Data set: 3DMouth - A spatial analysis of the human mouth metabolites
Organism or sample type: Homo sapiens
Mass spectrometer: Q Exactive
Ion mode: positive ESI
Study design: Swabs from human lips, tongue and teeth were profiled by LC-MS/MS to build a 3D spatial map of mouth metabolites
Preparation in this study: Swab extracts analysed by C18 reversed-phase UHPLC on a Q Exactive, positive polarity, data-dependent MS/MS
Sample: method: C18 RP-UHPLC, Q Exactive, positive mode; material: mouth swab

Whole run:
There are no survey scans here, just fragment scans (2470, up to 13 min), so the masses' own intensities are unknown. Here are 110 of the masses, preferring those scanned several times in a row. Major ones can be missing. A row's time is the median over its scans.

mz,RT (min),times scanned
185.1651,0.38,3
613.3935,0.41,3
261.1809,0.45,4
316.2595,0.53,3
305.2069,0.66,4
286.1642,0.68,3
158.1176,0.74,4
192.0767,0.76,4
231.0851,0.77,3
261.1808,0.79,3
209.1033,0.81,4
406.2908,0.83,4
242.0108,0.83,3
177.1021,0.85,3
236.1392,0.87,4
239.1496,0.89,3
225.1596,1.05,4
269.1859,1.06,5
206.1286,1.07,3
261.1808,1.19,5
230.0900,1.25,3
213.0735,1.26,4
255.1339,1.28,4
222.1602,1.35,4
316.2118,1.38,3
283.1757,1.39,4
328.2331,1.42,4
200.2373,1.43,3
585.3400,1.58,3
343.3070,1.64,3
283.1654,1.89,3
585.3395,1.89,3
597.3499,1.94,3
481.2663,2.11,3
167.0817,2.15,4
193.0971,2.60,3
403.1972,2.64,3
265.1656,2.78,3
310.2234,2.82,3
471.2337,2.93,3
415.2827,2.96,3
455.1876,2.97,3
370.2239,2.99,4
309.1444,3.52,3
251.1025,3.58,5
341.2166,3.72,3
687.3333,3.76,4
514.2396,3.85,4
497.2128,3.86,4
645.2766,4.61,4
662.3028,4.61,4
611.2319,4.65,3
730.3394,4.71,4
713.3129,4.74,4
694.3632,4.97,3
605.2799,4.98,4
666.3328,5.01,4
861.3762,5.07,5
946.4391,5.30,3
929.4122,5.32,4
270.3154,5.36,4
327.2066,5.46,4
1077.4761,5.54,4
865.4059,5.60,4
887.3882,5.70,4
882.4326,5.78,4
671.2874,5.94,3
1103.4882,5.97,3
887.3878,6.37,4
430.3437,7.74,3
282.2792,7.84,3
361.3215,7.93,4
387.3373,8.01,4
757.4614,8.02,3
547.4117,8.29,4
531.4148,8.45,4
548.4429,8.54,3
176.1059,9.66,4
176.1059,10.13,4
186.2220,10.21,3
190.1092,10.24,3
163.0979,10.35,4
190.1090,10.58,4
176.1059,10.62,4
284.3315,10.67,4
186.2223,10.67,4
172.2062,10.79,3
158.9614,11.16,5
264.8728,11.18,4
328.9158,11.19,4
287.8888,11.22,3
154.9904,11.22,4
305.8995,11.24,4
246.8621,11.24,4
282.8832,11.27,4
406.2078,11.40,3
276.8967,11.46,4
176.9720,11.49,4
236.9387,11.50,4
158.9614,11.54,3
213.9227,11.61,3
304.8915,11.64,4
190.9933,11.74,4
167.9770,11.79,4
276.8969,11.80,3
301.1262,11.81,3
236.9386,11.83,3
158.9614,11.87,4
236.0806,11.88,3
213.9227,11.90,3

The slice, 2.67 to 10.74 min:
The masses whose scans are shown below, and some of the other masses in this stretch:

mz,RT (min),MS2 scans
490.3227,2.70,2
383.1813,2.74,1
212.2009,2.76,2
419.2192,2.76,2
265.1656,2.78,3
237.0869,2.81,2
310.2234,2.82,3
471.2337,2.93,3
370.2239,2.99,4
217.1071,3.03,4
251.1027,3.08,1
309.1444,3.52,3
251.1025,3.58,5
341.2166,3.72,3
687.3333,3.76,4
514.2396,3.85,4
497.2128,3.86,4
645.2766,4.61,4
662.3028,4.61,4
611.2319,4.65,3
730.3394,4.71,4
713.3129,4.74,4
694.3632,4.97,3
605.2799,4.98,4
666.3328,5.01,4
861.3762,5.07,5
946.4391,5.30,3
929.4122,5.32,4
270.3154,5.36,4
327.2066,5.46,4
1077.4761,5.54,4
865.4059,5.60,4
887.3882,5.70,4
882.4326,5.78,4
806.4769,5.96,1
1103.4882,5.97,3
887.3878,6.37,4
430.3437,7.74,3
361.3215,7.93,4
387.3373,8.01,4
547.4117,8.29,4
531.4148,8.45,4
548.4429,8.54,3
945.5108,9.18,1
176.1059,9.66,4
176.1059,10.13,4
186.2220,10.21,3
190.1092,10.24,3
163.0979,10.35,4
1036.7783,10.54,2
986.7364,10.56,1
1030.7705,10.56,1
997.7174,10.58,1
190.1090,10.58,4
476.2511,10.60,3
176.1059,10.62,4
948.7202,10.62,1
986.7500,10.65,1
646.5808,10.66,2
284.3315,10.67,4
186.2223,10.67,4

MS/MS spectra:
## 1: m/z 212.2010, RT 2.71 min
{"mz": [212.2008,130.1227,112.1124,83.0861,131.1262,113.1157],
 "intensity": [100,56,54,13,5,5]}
C13H26NO+; most likely C13H25NO as [M+H]+. No structure assigned.
Structure candidates for C13H25NO [M+H]+, most likely first: 9% N-cyclohexyl-N-methylcyclohexanamine oxide, C[N+]([O-])(C1CCCCC1)C1CCCCC1 (in silico); 7% 2-[cyclohexyl(methyl)amino]cyclohexan-1-ol, CN(C1CCCCC1)C1CCCCC1O; 84% not listed
Fragment ions: m/z 83.0861 C6H11+ (loss of C7H15NO); m/z 112.1124 C7H14N+ (loss of C6H12O); m/z 130.1227 C7H16NO+ (loss of C6H10); m/z 212.2008 C13H26NO+ (precursor)

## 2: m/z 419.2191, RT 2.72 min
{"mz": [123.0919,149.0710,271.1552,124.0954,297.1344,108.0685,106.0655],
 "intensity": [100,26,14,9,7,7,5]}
Composition C23H27N6O2+; not identified further. Likely class: Benzene and substituted derivatives. May be an in-source fragment.
Fragment ions: m/z 106.0655 C7H8N+; m/z 123.0919 C7H11N2+; m/z 271.1552 C15H19N4O+ (loss of C8H8N2O); m/z 297.1344 C16H17N4O2+ (loss of C7H10N2)

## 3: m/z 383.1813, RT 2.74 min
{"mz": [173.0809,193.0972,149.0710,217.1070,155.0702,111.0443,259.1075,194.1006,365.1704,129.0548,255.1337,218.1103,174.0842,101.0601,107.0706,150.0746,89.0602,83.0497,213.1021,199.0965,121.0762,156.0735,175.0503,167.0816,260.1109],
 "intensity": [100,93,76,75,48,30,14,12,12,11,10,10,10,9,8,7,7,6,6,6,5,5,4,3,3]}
C18H27N2O7+; most likely C18H26N2O7 as [M+H]+. No structure assigned. Likely class: Benzene and substituted derivatives.
Fragment ions: m/z 83.0497 C5H7O+; m/z 89.0602 C4H9O2+; m/z 101.0601 C5H9O2+; m/z 107.0706 C4H11O3+; m/z 111.0443 C6H7O2+; m/z 121.0762 C7H9N2+; m/z 129.0548 C6H9O3+; m/z 193.0972 C10H13N2O2+ (loss of C8H14O5); m/z 199.0965 C10H15O4+ (loss of C8H12N2O3); m/z 217.1070 C10H17O5+ (loss of C8H10N2O2); m/z 255.1337 C12H19N2O4+ (loss of C6H8O3); m/z 365.1704 C18H25N2O6+ (loss of H2O)

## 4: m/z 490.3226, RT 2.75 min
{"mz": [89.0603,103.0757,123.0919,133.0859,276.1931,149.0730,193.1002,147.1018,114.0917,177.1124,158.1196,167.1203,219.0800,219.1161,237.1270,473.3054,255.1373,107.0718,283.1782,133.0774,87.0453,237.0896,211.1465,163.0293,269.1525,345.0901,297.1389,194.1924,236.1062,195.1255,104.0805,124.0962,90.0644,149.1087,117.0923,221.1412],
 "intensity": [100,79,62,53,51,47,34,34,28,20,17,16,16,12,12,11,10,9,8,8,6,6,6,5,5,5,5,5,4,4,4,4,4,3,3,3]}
Composition C21H48NO11+; not identified further.
Fragment ions: m/z 87.0453 C4H7O2+; m/z 89.0603 C4H9O2+; m/z 103.0757 C5H11O2+; m/z 107.0718 C4H11O3+; m/z 133.0859 C6H13O3+; m/z 147.1018 C7H15O3+; m/z 158.1196 C8H16NO2+; m/z 177.1124 C8H17O4+; m/z 193.1002 C15H13+; m/z 194.1924 C13H24N+; m/z 219.1161 C17H15+; m/z 237.1270 C17H17O+; m/z 255.1373 C17H19O2+; m/z 269.1525 C18H21O2+; m/z 283.1782 C12H27O7+

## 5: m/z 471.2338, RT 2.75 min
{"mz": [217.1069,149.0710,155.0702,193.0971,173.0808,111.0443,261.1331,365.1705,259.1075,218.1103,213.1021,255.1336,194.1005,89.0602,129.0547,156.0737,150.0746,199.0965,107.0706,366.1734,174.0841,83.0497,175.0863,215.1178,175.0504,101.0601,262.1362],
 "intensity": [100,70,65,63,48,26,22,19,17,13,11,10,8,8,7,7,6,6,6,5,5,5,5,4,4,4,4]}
C22H35N2O9+; most likely C22H34N2O9 as [M+H]+. No structure assigned.
Fragment ions: m/z 83.0497 C5H7O+; m/z 89.0602 C4H9O2+; m/z 107.0706 C4H11O3+; m/z 111.0443 C6H7O2+; m/z 129.0547 C6H9O3+; m/z 175.0504 C9H7N2O2+; m/z 193.0971 C10H13N2O2+; m/z 199.0965 C10H15O4+; m/z 213.1021 C13H13N2O+; m/z 215.1178 C13H15N2O+; m/z 217.1069 C10H17O5+; m/z 255.1336 C12H19N2O4+; m/z 259.1075 C14H15N2O3+; m/z 261.1331 C12H21O6+; m/z 365.1705 C18H25N2O6+ (loss of C4H10O3)

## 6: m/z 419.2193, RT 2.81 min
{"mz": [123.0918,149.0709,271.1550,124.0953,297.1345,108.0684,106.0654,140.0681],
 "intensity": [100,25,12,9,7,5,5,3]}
Composition C23H27N6O2+; not identified further. Likely class: Benzene and substituted derivatives. May be an in-source fragment.
Fragment ions: m/z 106.0654 C7H8N+; m/z 123.0918 C7H11N2+; m/z 271.1550 C15H19N4O+ (loss of C8H8N2O); m/z 297.1345 C16H17N4O2+ (loss of C7H10N2)

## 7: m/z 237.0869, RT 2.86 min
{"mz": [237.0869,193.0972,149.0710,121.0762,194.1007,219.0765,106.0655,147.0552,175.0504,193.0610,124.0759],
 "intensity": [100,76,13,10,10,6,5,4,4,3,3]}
Composition C11H13N2O4+; not identified further.
Fragment ions: m/z 106.0655 C7H8N+ (loss of C4H5NO4); m/z 121.0762 C7H9N2+ (loss of C4H4O4); m/z 124.0759 C7H10NO+ (loss of C4H3NO3); m/z 147.0552 C8H7N2O+ (loss of C3H6O3); m/z 175.0504 C9H7N2O2+ (loss of C2H6O2); m/z 193.0610 C9H9N2O3+ (loss of C2H4O); m/z 193.0972 C10H13N2O2+ (loss of CO2); m/z 219.0765 C11H11N2O3+ (loss of H2O); m/z 237.0869 C11H13N2O4+ (precursor)

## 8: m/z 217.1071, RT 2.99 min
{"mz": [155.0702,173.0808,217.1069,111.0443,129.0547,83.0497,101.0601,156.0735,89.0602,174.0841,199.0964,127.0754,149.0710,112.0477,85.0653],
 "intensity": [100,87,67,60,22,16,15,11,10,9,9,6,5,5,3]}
Composition C10H17O5+; not identified further.
Fragment ions: m/z 83.0497 C5H7O+ (loss of C5H10O4); m/z 89.0602 C4H9O2+ (loss of C6H8O3); m/z 101.0601 C5H9O2+ (loss of C5H8O3); m/z 111.0443 C6H7O2+ (loss of C4H10O3); m/z 127.0754 C7H11O2+ (loss of C3H6O3); m/z 129.0547 C6H9O3+ (loss of C4H8O2); m/z 199.0964 C10H15O4+ (loss of H2O); m/z 217.1069 C10H17O5+ (precursor)

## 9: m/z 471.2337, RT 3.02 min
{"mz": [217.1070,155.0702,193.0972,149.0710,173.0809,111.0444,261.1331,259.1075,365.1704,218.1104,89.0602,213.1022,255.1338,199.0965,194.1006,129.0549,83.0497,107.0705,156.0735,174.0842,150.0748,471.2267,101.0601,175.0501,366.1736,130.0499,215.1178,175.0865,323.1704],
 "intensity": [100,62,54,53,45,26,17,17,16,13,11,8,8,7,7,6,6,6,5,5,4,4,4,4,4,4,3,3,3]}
C22H35N2O9+; most likely C22H34N2O9 as [M+H]+. No structure assigned.
Fragment ions: m/z 83.0497 C5H7O+; m/z 89.0602 C4H9O2+; m/z 101.0601 C5H9O2+; m/z 107.0705 C4H11O3+; m/z 111.0444 C6H7O2+; m/z 129.0549 C6H9O3+; m/z 175.0501 C9H7N2O2+; m/z 193.0972 C10H13N2O2+; m/z 199.0965 C10H15O4+; m/z 213.1022 C13H13N2O+; m/z 217.1070 C10H17O5+; m/z 255.1338 C12H19N2O4+; m/z 259.1075 C14H15N2O3+; m/z 261.1331 C12H21O6+; m/z 365.1704 C18H25N2O6+ (loss of C4H10O3)

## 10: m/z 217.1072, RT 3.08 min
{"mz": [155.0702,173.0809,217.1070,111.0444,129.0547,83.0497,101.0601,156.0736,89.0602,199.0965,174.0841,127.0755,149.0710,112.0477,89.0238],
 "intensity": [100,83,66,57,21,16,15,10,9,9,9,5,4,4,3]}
Composition C10H17O5+; not identified further.
Fragment ions: m/z 83.0497 C5H7O+ (loss of C5H10O4); m/z 89.0602 C4H9O2+ (loss of C6H8O3); m/z 101.0601 C5H9O2+ (loss of C5H8O3); m/z 111.0444 C6H7O2+ (loss of C4H10O3); m/z 127.0755 C7H11O2+ (loss of C3H6O3); m/z 129.0547 C6H9O3+ (loss of C4H8O2); m/z 199.0965 C10H15O4+ (loss of H2O); m/z 217.1070 C10H17O5+ (precursor)

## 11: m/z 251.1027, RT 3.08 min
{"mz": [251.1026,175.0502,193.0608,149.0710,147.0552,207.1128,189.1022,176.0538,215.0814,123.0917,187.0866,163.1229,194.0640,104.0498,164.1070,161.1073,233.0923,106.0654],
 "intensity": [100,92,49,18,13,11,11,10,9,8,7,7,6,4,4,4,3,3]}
C12H15N2O4+; most likely C12H14N2O4 as [M+H]+. No structure assigned.
Fragment ions: m/z 104.0498 C7H6N+ (loss of C5H9NO4); m/z 123.0917 C7H11N2+ (loss of C5H4O4); m/z 147.0552 C8H7N2O+ (loss of C4H8O3); m/z 161.1073 C10H13N2+ (loss of C2H2O4); m/z 163.1229 C10H15N2+ (loss of C2O4); m/z 164.1070 C10H14NO+ (loss of C2HNO3); m/z 175.0502 C9H7N2O2+ (loss of C3H8O2); m/z 187.0866 C11H11N2O+ (loss of CH2O2 + H2O); m/z 189.1022 C11H13N2O+ (loss of CH2O3); m/z 193.0608 C9H9N2O3+ (loss of C3H6O); m/z 207.1128 C11H15N2O2+ (loss of CO2); m/z 215.0814 C12H11N2O2+ (loss of 2 H2O); m/z 251.1026 C12H15N2O4+ (precursor)

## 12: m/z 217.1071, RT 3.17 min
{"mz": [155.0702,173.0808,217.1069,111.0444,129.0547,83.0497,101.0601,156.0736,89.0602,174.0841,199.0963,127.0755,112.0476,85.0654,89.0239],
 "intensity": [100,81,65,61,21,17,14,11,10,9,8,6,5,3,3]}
Composition C10H17O5+; not identified further. May be an in-source fragment.
Fragment ions: m/z 83.0497 C5H7O+ (loss of C5H10O4); m/z 89.0602 C4H9O2+ (loss of C6H8O3); m/z 101.0601 C5H9O2+ (loss of C5H8O3); m/z 111.0444 C6H7O2+ (loss of C4H10O3); m/z 127.0755 C7H11O2+ (loss of C3H6O3); m/z 129.0547 C6H9O3+ (loss of C4H8O2); m/z 199.0963 C10H15O4+ (loss of H2O); m/z 217.1069 C10H17O5+ (precursor)

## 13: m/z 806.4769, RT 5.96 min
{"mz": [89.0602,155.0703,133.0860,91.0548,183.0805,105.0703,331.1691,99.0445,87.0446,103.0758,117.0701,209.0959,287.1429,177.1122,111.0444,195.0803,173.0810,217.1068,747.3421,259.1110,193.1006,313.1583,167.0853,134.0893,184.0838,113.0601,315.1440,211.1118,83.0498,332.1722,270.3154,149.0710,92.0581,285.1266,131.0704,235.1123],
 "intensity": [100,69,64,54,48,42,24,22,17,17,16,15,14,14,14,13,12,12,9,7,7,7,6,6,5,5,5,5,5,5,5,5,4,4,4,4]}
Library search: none. No confident formula. By mass alone: 105.0703 C8H9+, 91.0548 C7H7+, 89.0602 C4H9O2+, 87.0446 C4H7O2+.

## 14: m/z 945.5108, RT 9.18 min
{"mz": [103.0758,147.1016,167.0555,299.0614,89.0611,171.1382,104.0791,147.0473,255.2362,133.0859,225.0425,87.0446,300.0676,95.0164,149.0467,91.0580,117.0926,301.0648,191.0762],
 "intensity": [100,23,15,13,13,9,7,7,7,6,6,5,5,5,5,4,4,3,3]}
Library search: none. No confident formula. By mass alone: 89.0611 C4H9O2+, 87.0446 C4H7O2+.

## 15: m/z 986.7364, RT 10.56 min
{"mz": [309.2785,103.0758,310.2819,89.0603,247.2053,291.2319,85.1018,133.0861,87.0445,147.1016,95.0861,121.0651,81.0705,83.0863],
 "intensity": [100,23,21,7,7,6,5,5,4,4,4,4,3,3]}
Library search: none. No confident formula. By mass alone: 89.0603 C4H9O2+, 85.1018 C6H13+.

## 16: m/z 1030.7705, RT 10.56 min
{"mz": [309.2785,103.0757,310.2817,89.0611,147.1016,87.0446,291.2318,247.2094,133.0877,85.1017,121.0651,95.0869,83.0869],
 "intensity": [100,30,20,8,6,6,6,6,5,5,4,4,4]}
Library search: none. No confident formula. By mass alone: 89.0611 C4H9O2+, 87.0446 C4H7O2+.

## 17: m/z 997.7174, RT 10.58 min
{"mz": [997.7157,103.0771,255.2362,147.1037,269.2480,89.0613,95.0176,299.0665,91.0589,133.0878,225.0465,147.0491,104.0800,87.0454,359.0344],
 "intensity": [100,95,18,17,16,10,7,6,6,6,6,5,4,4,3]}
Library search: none. No confident formula. By mass alone: 103.0771 C5H11O2+, 89.0613 C4H9O2+.

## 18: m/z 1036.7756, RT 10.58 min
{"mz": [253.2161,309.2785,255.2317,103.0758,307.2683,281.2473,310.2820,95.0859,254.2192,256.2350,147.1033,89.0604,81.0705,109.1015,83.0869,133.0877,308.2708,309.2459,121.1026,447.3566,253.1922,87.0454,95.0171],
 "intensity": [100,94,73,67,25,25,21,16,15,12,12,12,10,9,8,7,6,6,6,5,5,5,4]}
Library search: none. No confident formula. By mass alone: 121.1026 C9H13+, 95.0859 C7H11+, 89.0604 C4H9O2+, 83.0869 C6H11+, 81.0705 C6H9+.

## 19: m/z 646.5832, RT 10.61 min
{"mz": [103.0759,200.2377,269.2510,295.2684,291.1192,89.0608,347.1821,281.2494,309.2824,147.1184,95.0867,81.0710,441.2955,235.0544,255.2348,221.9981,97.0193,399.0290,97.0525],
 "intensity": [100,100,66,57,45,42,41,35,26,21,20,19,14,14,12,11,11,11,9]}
Best ion formula, uncertain: C41H76NO4+. This scan alone may not settle the call.
Fragment ions: m/z 81.0710 C6H9+; m/z 95.0867 C7H11+; m/z 103.0759 C5H11O2+; m/z 147.1184 C11H15+; m/z 200.2377 C13H30N+; m/z 255.2348 C16H31O2+; m/z 269.2510 C17H33O2+; m/z 281.2494 C18H33O2+; m/z 309.2824 C20H37O2+

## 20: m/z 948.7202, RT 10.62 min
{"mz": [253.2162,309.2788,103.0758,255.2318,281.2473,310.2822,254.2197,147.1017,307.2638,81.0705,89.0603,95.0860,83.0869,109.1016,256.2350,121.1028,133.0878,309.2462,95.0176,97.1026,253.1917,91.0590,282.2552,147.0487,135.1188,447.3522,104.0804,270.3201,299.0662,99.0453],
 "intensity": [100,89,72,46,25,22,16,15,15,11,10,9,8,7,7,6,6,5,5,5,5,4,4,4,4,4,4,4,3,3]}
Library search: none. No confident formula. By mass alone: 121.1028 C9H13+, 109.1016 C8H13+, 95.0860 C7H11+, 89.0603 C4H9O2+, 83.0869 C6H11+, 81.0705 C6H9+.

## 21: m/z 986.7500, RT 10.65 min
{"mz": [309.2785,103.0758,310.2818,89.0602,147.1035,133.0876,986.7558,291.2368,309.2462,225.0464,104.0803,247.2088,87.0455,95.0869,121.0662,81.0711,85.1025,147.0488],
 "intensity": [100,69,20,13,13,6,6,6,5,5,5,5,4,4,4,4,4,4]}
Best ion formula, uncertain: C55H104NO13+.
Structure candidates for C55H100O13 [M+NH4]+, most likely first: 17% CCCCCCCCC=CCCCCCCCC(=O)OCCOCCOCCOCCOCCOCCOCCOCCOCCOCCOCCOc1ccc(CCCCCCCCC)cc1 (in silico); 83% not listed
Fragment ions: m/z 81.0711 C6H9+; m/z 85.1025 C6H13+; m/z 87.0455 C4H7O2+; m/z 95.0869 C7H11+; m/z 103.0758 C5H11O2+; m/z 121.0662 C8H9O+; m/z 147.1035 C7H15O3+; m/z 247.2088 C17H27O+; m/z 309.2785 C20H37O2+; m/z 986.7558 C55H104NO13+ (precursor)

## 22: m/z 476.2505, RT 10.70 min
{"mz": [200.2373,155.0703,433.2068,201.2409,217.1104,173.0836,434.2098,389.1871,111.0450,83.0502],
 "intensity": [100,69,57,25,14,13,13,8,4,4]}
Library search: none. Tentative formulas, best first: C22H38NO10+ 0.23.

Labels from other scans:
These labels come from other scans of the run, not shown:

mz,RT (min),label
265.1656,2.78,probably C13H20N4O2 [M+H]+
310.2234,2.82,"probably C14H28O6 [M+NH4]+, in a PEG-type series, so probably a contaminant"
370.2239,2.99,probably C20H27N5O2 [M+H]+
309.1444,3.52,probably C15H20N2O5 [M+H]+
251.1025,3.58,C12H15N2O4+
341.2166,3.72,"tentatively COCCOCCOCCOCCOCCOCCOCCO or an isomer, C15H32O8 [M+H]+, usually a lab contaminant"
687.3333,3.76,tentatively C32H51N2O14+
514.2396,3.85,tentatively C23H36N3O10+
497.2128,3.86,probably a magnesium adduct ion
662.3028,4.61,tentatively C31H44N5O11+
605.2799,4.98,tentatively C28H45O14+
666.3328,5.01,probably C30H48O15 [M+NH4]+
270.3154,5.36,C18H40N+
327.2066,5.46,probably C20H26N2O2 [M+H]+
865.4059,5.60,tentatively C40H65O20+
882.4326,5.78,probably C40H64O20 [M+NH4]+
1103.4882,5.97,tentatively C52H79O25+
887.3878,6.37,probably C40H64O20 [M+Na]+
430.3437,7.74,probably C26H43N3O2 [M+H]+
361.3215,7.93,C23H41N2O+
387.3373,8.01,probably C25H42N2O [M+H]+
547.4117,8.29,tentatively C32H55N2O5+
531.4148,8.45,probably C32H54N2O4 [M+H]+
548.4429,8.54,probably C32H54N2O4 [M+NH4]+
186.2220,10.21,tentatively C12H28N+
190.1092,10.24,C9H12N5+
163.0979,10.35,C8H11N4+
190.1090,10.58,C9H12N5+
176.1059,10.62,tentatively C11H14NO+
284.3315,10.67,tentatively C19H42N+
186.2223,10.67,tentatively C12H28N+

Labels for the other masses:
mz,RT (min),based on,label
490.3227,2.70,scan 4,"C21H48NO11+, in a PEG-type series, so probably a contaminant"
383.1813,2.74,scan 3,probably C18H26N2O7 [M+H]+
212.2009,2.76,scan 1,probably C13H25NO [M+H]+
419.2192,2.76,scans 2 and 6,C23H27N6O2+
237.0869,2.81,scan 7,C11H13N2O4+
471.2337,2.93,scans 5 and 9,probably C22H34N2O9 [M+H]+
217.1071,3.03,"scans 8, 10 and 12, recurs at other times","C10H17O5+ (perhaps background, or a peak's tail)"
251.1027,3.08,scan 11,probably C12H14N2O4 [M+H]+
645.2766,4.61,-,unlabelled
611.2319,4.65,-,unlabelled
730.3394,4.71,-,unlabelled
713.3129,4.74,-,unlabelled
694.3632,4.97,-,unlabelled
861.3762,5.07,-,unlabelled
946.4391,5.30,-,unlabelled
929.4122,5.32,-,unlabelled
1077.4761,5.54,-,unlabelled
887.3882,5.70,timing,probably [M+Na]+ of the molecule that gives 882.4326 (C40H64O20)
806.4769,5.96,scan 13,unlabelled
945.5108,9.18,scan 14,unlabelled
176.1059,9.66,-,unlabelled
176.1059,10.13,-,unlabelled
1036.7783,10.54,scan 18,unlabelled
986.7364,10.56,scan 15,unlabelled
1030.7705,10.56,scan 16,unlabelled
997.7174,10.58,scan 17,unlabelled
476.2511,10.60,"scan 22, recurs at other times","unlabelled (perhaps background, or a peak's tail)"
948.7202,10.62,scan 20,unlabelled
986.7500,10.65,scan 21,tentatively C55H104NO13+
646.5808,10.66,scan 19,tentatively C41H76NO4+

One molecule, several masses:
- At 5.78 min, 2 masses probably come from one molecule, C40H64O20: 882.4326 [M+NH4]+ and 887.3882 [M+Na]+.